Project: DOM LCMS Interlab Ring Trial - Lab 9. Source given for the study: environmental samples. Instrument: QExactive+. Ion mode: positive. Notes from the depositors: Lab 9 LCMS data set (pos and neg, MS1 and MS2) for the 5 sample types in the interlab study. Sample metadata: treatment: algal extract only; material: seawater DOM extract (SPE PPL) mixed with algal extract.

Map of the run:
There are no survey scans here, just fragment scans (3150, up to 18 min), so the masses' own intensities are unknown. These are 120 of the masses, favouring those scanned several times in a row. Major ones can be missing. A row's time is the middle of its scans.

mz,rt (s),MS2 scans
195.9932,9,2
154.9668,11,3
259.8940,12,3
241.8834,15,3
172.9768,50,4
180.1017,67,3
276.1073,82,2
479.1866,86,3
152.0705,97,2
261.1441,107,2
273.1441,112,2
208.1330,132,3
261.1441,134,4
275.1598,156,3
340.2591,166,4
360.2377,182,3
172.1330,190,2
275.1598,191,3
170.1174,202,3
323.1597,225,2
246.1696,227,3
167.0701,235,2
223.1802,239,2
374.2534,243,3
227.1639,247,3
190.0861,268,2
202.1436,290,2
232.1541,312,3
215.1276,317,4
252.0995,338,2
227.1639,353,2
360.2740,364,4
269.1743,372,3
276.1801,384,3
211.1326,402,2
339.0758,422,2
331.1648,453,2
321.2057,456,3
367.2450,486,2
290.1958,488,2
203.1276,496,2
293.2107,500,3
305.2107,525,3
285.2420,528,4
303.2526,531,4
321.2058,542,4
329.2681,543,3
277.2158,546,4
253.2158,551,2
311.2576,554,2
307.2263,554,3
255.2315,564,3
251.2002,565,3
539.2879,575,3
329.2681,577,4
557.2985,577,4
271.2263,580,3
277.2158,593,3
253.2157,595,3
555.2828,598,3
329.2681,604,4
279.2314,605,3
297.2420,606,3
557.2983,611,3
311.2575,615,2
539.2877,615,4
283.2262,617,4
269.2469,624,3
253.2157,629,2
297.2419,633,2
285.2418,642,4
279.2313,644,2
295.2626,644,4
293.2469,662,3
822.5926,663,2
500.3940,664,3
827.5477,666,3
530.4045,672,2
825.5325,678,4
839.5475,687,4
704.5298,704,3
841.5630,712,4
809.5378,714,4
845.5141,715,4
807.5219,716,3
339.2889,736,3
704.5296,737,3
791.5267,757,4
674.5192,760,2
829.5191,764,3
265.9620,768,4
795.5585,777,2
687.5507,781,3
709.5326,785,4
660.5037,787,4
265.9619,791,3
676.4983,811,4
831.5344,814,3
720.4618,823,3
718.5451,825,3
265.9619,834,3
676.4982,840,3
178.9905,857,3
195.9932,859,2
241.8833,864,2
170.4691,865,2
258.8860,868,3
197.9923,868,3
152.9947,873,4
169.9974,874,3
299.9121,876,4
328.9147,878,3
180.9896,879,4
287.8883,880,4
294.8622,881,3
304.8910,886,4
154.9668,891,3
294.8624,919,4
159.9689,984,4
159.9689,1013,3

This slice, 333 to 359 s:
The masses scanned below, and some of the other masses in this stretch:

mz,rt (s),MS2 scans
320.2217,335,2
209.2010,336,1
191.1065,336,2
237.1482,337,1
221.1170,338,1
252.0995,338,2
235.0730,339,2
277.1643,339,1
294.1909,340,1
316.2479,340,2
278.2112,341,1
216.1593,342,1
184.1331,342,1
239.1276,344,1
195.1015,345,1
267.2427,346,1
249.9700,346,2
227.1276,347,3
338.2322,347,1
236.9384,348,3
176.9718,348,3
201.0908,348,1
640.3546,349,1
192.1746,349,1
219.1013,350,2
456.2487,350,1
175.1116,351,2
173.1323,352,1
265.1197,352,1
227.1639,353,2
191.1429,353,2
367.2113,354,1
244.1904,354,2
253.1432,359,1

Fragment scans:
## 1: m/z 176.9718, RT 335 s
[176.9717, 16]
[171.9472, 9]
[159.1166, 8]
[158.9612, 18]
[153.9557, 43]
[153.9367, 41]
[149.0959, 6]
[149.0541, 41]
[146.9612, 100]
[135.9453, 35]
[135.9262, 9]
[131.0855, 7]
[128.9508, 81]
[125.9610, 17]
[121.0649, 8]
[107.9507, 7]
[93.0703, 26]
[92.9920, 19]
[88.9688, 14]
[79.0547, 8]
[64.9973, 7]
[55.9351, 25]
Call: Likely inorganic or metal-containing ion.

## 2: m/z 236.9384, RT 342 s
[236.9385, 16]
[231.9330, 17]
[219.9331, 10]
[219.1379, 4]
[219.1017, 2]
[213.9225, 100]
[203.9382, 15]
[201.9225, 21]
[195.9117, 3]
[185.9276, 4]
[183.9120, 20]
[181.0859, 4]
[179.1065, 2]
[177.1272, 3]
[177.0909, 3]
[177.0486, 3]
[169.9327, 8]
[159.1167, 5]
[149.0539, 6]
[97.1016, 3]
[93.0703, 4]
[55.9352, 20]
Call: Likely inorganic or metal-containing ion.

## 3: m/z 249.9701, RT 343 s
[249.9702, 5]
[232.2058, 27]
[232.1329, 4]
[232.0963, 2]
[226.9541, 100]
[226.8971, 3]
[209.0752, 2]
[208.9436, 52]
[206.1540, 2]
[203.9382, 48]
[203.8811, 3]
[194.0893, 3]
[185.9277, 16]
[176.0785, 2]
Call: Likely inorganic or metal-containing ion.

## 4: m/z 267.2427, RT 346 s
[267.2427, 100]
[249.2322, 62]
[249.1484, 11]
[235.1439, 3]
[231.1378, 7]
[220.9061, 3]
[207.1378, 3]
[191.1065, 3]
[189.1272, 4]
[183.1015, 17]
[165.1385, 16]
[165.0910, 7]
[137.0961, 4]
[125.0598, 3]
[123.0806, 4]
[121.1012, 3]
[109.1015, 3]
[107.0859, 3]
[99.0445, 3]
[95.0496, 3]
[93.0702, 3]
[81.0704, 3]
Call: Losses from the precursor: H2O to 249.2322. Ranked ion formulas (unconfirmed): C16H31N2O+, score 0.94. Under C16H31N2O+: assigned ions: 249.2322 C16H29N2+, 165.1385 C10H17N2+, 137.0961 C9H13O+, 123.0806 C8H11O+, 121.1012 C9H13+, 109.1015 C8H13+, 107.0859 C8H11+, 95.0496 C6H7O+, 93.0702 C7H9+, 81.0704 C6H9+.

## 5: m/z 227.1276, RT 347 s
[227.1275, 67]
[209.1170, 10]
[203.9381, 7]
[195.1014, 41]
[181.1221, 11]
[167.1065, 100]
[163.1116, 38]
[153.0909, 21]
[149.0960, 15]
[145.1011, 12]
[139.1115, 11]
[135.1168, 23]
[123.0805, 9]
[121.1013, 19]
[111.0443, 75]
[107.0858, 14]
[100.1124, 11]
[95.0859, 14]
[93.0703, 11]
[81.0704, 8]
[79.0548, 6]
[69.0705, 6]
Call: Likely formula C12H18O4 ([M+H]+, ion C12H19O4+).
Peak assignments: 69.0705 C5H9+; 79.0548 C6H7+; 81.0704 C6H9+; 93.0703 C7H9+; 95.0859 C7H11+; 107.0858 C8H11+; 111.0443 C6H7O2+; 121.1013 C9H13+; 123.0805 C8H11O+; 135.1168 C10H15+; 139.1115 C9H15O+; 145.1011 C11H13+; 149.0960 C10H13O+; 153.0909 C9H13O2+; 163.1116 C11H15O+; 167.1065 C10H15O2+; 181.1221 C11H17O2+; 195.1014 C11H15O3+; 209.1170 C12H17O3+; 227.1275 precursor

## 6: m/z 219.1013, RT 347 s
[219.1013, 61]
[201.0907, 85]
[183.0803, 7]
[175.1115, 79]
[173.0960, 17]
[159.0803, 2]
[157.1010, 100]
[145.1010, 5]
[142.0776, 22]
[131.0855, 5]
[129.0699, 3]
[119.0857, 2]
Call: Likely formula C13H14O3 ([M+H]+, ion C13H15O3+).
Peak assignments: 131.0855 C10H11+; 142.0776 C11H10+•; 145.1010 C11H13+; 157.1010 C12H13+; 173.0960 C12H13O+; 175.1115 C12H15O+; 183.0803 C13H11O+; 201.0907 C13H13O2+; 219.1013 precursor

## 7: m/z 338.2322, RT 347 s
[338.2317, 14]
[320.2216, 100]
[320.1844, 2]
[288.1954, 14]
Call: Likely formula C19H31NO4 ([M+H]+, ion C19H32NO4+).
Ranked candidates for C19H31NO4 [M+H]+: CCCCCC(O)C=Cc1ocnc1CCCCCCC(=O)OC (0.46); COC(=O)CCCCC(O)CCCCCCc1ccc(O)c(C)n1 (in silico) (0.05); none of these (0.49)
Peak assignments: 288.1954 C18H26NO2+; 320.2216 C19H30NO3+; 338.2317 precursor

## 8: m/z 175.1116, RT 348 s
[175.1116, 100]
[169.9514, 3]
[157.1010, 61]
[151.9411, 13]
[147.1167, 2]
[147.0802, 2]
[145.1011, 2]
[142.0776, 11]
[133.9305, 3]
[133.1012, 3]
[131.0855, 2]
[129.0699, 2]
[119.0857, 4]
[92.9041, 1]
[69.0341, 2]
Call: The ion is C12H15O+.
Peak assignments: 119.0857 C9H11+; 133.1012 C10H13+; 142.0776 C11H10+•; 157.1010 C12H13+; 175.1116 precursor

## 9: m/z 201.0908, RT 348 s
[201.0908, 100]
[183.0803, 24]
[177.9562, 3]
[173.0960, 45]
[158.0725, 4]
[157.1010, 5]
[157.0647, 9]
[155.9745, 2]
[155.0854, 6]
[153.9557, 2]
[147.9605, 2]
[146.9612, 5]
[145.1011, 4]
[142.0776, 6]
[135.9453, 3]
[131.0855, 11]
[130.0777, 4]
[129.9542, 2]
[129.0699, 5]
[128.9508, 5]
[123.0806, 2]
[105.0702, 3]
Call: Comes out with scan 6, and together they fit one molecule, C13H14O3, as [M+H]+ there and [M+H-H2O]+ here. The ion is then C13H13O2+.
Peak assignments: 105.0702 C8H9+; 129.0699 C10H9+; 131.0855 C10H11+; 142.0776 C11H10+•; 145.1011 C11H13+; 155.0854 C12H11+; 157.0647 C11H9O+; 157.1010 C12H13+; 173.0960 C12H13O+; 183.0803 C13H11O+; 201.0908 precursor

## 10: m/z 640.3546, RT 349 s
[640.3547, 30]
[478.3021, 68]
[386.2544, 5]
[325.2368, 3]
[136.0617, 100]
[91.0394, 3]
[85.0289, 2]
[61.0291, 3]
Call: Ion formula probably C30H50N5O10+.
Peak assignments: 136.0617 C5H6N5+; 386.2544 C20H36NO6+; 640.3547 precursor

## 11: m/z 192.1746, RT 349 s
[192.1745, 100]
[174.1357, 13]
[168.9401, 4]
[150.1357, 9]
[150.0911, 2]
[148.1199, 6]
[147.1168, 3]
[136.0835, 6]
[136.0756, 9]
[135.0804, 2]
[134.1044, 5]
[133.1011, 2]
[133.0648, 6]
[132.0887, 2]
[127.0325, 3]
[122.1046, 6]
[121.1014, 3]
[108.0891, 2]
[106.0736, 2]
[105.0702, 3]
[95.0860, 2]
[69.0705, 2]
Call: Ion formula probably C13H22N+. This spectrum alone may not be enough to confirm it.

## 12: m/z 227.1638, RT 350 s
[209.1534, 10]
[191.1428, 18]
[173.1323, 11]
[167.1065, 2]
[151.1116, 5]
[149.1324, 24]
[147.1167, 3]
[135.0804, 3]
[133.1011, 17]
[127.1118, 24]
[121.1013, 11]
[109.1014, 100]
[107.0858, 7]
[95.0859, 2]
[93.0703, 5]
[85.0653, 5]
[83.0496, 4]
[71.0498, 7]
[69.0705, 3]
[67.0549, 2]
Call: Likely formula C13H22O3 ([M+H]+, ion C13H23O3+).
Peak assignments: 71.0498 C4H7O+; 85.0653 C5H9O+; 93.0703 C7H9+; 107.0858 C8H11+; 109.1014 C8H13+; 121.1013 C9H13+; 127.1118 C8H15O+; 133.1011 C10H13+; 149.1324 C11H17+; 151.1116 C10H15O+; 173.1323 C13H17+; 191.1428 C13H19O+; 209.1534 C13H21O2+

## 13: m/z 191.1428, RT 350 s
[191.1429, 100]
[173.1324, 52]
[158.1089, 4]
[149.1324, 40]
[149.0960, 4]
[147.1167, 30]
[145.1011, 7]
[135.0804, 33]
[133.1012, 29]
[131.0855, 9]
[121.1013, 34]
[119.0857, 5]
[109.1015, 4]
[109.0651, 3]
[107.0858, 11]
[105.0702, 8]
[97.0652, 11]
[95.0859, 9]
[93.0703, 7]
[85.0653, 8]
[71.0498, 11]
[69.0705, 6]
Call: The ion is C13H19O+.
Peak assignments: 69.0705 C5H9+; 71.0498 C4H7O+; 85.0653 C5H9O+; 93.0703 C7H9+; 95.0859 C7H11+; 97.0652 C6H9O+; 105.0702 C8H9+; 107.0858 C8H11+; 109.0651 C7H9O+; 109.1015 C8H13+; 119.0857 C9H11+; 121.1013 C9H13+; 131.0855 C10H11+; 133.1012 C10H13+; 135.0804 C9H11O+; 145.1011 C11H13+; 147.1167 C11H15+; 149.0960 C10H13O+; 149.1324 C11H17+; 173.1324 C13H17+; 191.1429 precursor

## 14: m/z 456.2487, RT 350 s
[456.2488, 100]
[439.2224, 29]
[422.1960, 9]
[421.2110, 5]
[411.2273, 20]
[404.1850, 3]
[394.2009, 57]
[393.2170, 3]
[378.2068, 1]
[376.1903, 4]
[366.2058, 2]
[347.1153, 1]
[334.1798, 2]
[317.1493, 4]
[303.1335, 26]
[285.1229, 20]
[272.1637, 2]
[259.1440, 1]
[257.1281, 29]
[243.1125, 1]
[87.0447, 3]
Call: The ion is C25H34N3O5+.
Peak assignments: 87.0447 C4H7O2+; 257.1281 C15H17N2O2+; 285.1229 C16H17N2O3+; 303.1335 C16H19N2O4+; 317.1493 C17H21N2O4+; 334.1798 C22H24NO2+; 376.1903 C24H26NO3+; 393.2170 C24H29N2O3+; 394.2009 C24H28NO4+; 411.2273 C24H31N2O4+; 439.2224 C25H31N2O5+; 456.2488 precursor

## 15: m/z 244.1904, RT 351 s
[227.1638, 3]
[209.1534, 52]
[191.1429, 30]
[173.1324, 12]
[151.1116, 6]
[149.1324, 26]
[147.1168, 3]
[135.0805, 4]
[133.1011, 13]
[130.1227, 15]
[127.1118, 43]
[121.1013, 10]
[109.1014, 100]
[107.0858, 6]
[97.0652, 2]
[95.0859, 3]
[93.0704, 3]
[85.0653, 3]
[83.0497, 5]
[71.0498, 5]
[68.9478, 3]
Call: Comes out with scan 12, and together they fit one molecule, C13H22O3, as [M+H]+ there and [M+NH4]+ here. The ion is then C13H26NO3+.
Peak assignments: 71.0498 C4H7O+; 83.0497 C5H7O+; 107.0858 C8H11+; 109.1014 C8H13+; 121.1013 C9H13+; 127.1118 C8H15O+; 133.1011 C10H13+; 149.1324 C11H17+; 151.1116 C10H15O+; 173.1324 C13H17+; 191.1429 C13H19O+; 209.1534 C13H21O2+

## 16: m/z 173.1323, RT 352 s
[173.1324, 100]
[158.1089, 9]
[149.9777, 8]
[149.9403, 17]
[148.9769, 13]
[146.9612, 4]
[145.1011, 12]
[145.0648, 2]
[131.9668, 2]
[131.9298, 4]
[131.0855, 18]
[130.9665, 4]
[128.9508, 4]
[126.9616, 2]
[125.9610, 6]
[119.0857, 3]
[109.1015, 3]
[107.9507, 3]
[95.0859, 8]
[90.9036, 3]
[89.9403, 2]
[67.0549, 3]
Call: Ion formula probably C13H17+.

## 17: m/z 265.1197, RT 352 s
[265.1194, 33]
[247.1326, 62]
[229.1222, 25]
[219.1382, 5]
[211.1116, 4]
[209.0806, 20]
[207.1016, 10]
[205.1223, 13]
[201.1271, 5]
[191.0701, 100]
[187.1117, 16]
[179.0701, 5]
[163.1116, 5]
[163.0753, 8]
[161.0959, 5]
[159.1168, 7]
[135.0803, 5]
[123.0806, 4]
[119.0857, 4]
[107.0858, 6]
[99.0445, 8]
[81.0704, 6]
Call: Appears at about the same time as scan 12, and the two masses fit one molecule, C13H22O3, as [M+H]+ there and [M+K]+ here. The ion is then C13H22KO3+.

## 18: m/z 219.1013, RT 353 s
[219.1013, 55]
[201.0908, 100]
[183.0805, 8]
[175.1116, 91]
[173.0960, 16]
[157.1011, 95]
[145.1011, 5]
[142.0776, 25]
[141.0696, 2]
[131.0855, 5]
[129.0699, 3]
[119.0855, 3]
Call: The ion is C13H15O3+.
Peak assignments: 131.0855 C10H11+; 142.0776 C11H10+•; 145.1011 C11H13+; 157.1011 C12H13+; 173.0960 C12H13O+; 175.1116 C12H15O+; 183.0805 C13H11O+; 201.0908 C13H13O2+; 219.1013 precursor

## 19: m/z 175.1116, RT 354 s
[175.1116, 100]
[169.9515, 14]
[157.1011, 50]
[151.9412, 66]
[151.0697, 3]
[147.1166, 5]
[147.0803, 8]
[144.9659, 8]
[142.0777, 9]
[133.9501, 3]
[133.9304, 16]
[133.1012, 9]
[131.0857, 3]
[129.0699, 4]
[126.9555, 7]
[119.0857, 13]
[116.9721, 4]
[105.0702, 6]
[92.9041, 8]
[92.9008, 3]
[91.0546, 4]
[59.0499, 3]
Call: The ion is C12H15O+.

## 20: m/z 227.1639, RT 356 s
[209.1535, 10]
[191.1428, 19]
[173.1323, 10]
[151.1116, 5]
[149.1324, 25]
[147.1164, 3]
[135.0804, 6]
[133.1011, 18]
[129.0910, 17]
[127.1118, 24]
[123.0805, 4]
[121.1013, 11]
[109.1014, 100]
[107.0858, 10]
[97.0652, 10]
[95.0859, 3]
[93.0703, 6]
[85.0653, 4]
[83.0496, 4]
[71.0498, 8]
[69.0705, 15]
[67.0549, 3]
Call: The ion is C13H23O3+.
Peak assignments: 69.0705 C5H9+; 71.0498 C4H7O+; 85.0653 C5H9O+; 93.0703 C7H9+; 97.0652 C6H9O+; 107.0858 C8H11+; 109.1014 C8H13+; 121.1013 C9H13+; 127.1118 C8H15O+; 129.0910 C7H13O2+; 133.1011 C10H13+; 149.1324 C11H17+; 151.1116 C10H15O+; 173.1323 C13H17+; 191.1428 C13H19O+; 209.1535 C13H21O2+

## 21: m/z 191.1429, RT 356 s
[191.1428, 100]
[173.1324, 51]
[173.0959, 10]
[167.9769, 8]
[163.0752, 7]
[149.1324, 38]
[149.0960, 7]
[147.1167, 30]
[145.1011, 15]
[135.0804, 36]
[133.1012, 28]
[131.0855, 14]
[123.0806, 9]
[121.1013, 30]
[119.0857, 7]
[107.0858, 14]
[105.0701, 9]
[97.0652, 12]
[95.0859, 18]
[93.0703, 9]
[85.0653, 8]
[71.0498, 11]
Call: The ion is C13H19O+.
Peak assignments: 71.0498 C4H7O+; 85.0653 C5H9O+; 93.0703 C7H9+; 95.0859 C7H11+; 97.0652 C6H9O+; 105.0701 C8H9+; 107.0858 C8H11+; 119.0857 C9H11+; 121.1013 C9H13+; 123.0806 C8H11O+; 131.0855 C10H11+; 133.1012 C10H13+; 135.0804 C9H11O+; 145.1011 C11H13+; 147.1167 C11H15+; 149.0960 C10H13O+; 149.1324 C11H17+; 173.1324 C13H17+; 191.1428 precursor

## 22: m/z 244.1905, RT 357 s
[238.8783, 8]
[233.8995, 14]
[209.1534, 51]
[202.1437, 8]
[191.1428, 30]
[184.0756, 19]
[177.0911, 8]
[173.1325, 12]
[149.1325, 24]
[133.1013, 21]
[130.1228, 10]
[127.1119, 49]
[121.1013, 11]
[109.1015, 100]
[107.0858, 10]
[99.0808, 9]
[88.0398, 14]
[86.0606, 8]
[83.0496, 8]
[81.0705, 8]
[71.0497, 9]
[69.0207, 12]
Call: Elutes with scan 12, and the two masses fit one molecule, C13H22O3, as [M+H]+ there and [M+NH4]+ here. So this ion is probably C13H26NO3+.
Peak assignments: 71.0497 C4H7O+; 81.0705 C6H9+; 83.0496 C5H7O+; 99.0808 C6H11O+; 107.0858 C8H11+; 109.1015 C8H13+; 121.1013 C9H13+; 127.1119 C8H15O+; 133.1013 C10H13+; 149.1325 C11H17+; 173.1325 C13H17+; 191.1428 C13H19O+; 202.1437 C10H20NO3+; 209.1534 C13H21O2+

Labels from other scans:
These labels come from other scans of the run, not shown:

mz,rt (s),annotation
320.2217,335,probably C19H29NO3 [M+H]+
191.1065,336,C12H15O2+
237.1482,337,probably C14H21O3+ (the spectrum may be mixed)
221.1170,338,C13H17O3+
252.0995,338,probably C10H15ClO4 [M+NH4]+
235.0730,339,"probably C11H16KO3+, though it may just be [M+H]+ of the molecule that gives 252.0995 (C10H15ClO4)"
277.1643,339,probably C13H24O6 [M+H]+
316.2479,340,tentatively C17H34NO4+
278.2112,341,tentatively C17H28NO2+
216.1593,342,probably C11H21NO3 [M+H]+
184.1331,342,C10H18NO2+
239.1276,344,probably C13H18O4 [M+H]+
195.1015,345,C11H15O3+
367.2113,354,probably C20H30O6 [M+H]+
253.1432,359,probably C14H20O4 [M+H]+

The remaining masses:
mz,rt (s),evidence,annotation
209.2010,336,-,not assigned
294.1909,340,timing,probably [M+NH4]+ of the molecule that gives 277.1643 (C13H24O6)
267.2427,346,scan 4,not assigned
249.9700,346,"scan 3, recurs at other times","probably an inorganic or metal-containing ion (perhaps background, or a peak's tail)"
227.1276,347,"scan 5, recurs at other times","probably C12H18O4 [M+H]+ (perhaps background, or a peak's tail)"
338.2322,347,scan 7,probably C19H31NO4 [M+H]+
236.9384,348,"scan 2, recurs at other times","probably an inorganic or metal-containing ion (perhaps background, or a peak's tail)"
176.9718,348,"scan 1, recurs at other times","probably an inorganic or metal-containing ion (perhaps background, or a peak's tail)"
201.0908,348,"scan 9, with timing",probably [M+H-H2O]+ of the molecule that gives 219.1013 (C13H14O3)
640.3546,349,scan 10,tentatively C30H50N5O10+
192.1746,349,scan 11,tentatively C13H22N+
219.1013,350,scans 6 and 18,probably C13H14O3 [M+H]+
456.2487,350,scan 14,C25H34N3O5+
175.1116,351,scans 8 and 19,C12H15O+
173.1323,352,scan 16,tentatively C13H17+
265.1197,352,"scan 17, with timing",probably [M+K]+ of the molecule that gives 227.1639 (C13H22O3)
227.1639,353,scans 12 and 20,probably C13H22O3 [M+H]+
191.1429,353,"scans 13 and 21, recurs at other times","C13H19O+ (perhaps background, or a peak's tail)"
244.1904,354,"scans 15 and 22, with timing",probably [M+NH4]+ of the molecule that gives 227.1639 (C13H22O3)

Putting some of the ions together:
- At 339 s, 2 masses probably come from one molecule, C13H24O6: 277.1643 [M+H]+ and 294.1909 [M+NH4]+.
- At 350 s, 2 masses probably come from one molecule, C13H14O3: 219.1013 [M+H]+ and 201.0908 [M+H-H2O]+.
- At 353 s, 3 masses probably come from one molecule, C13H22O3: 227.1639 [M+H]+, 244.1904 [M+NH4]+ and 265.1197 [M+K]+.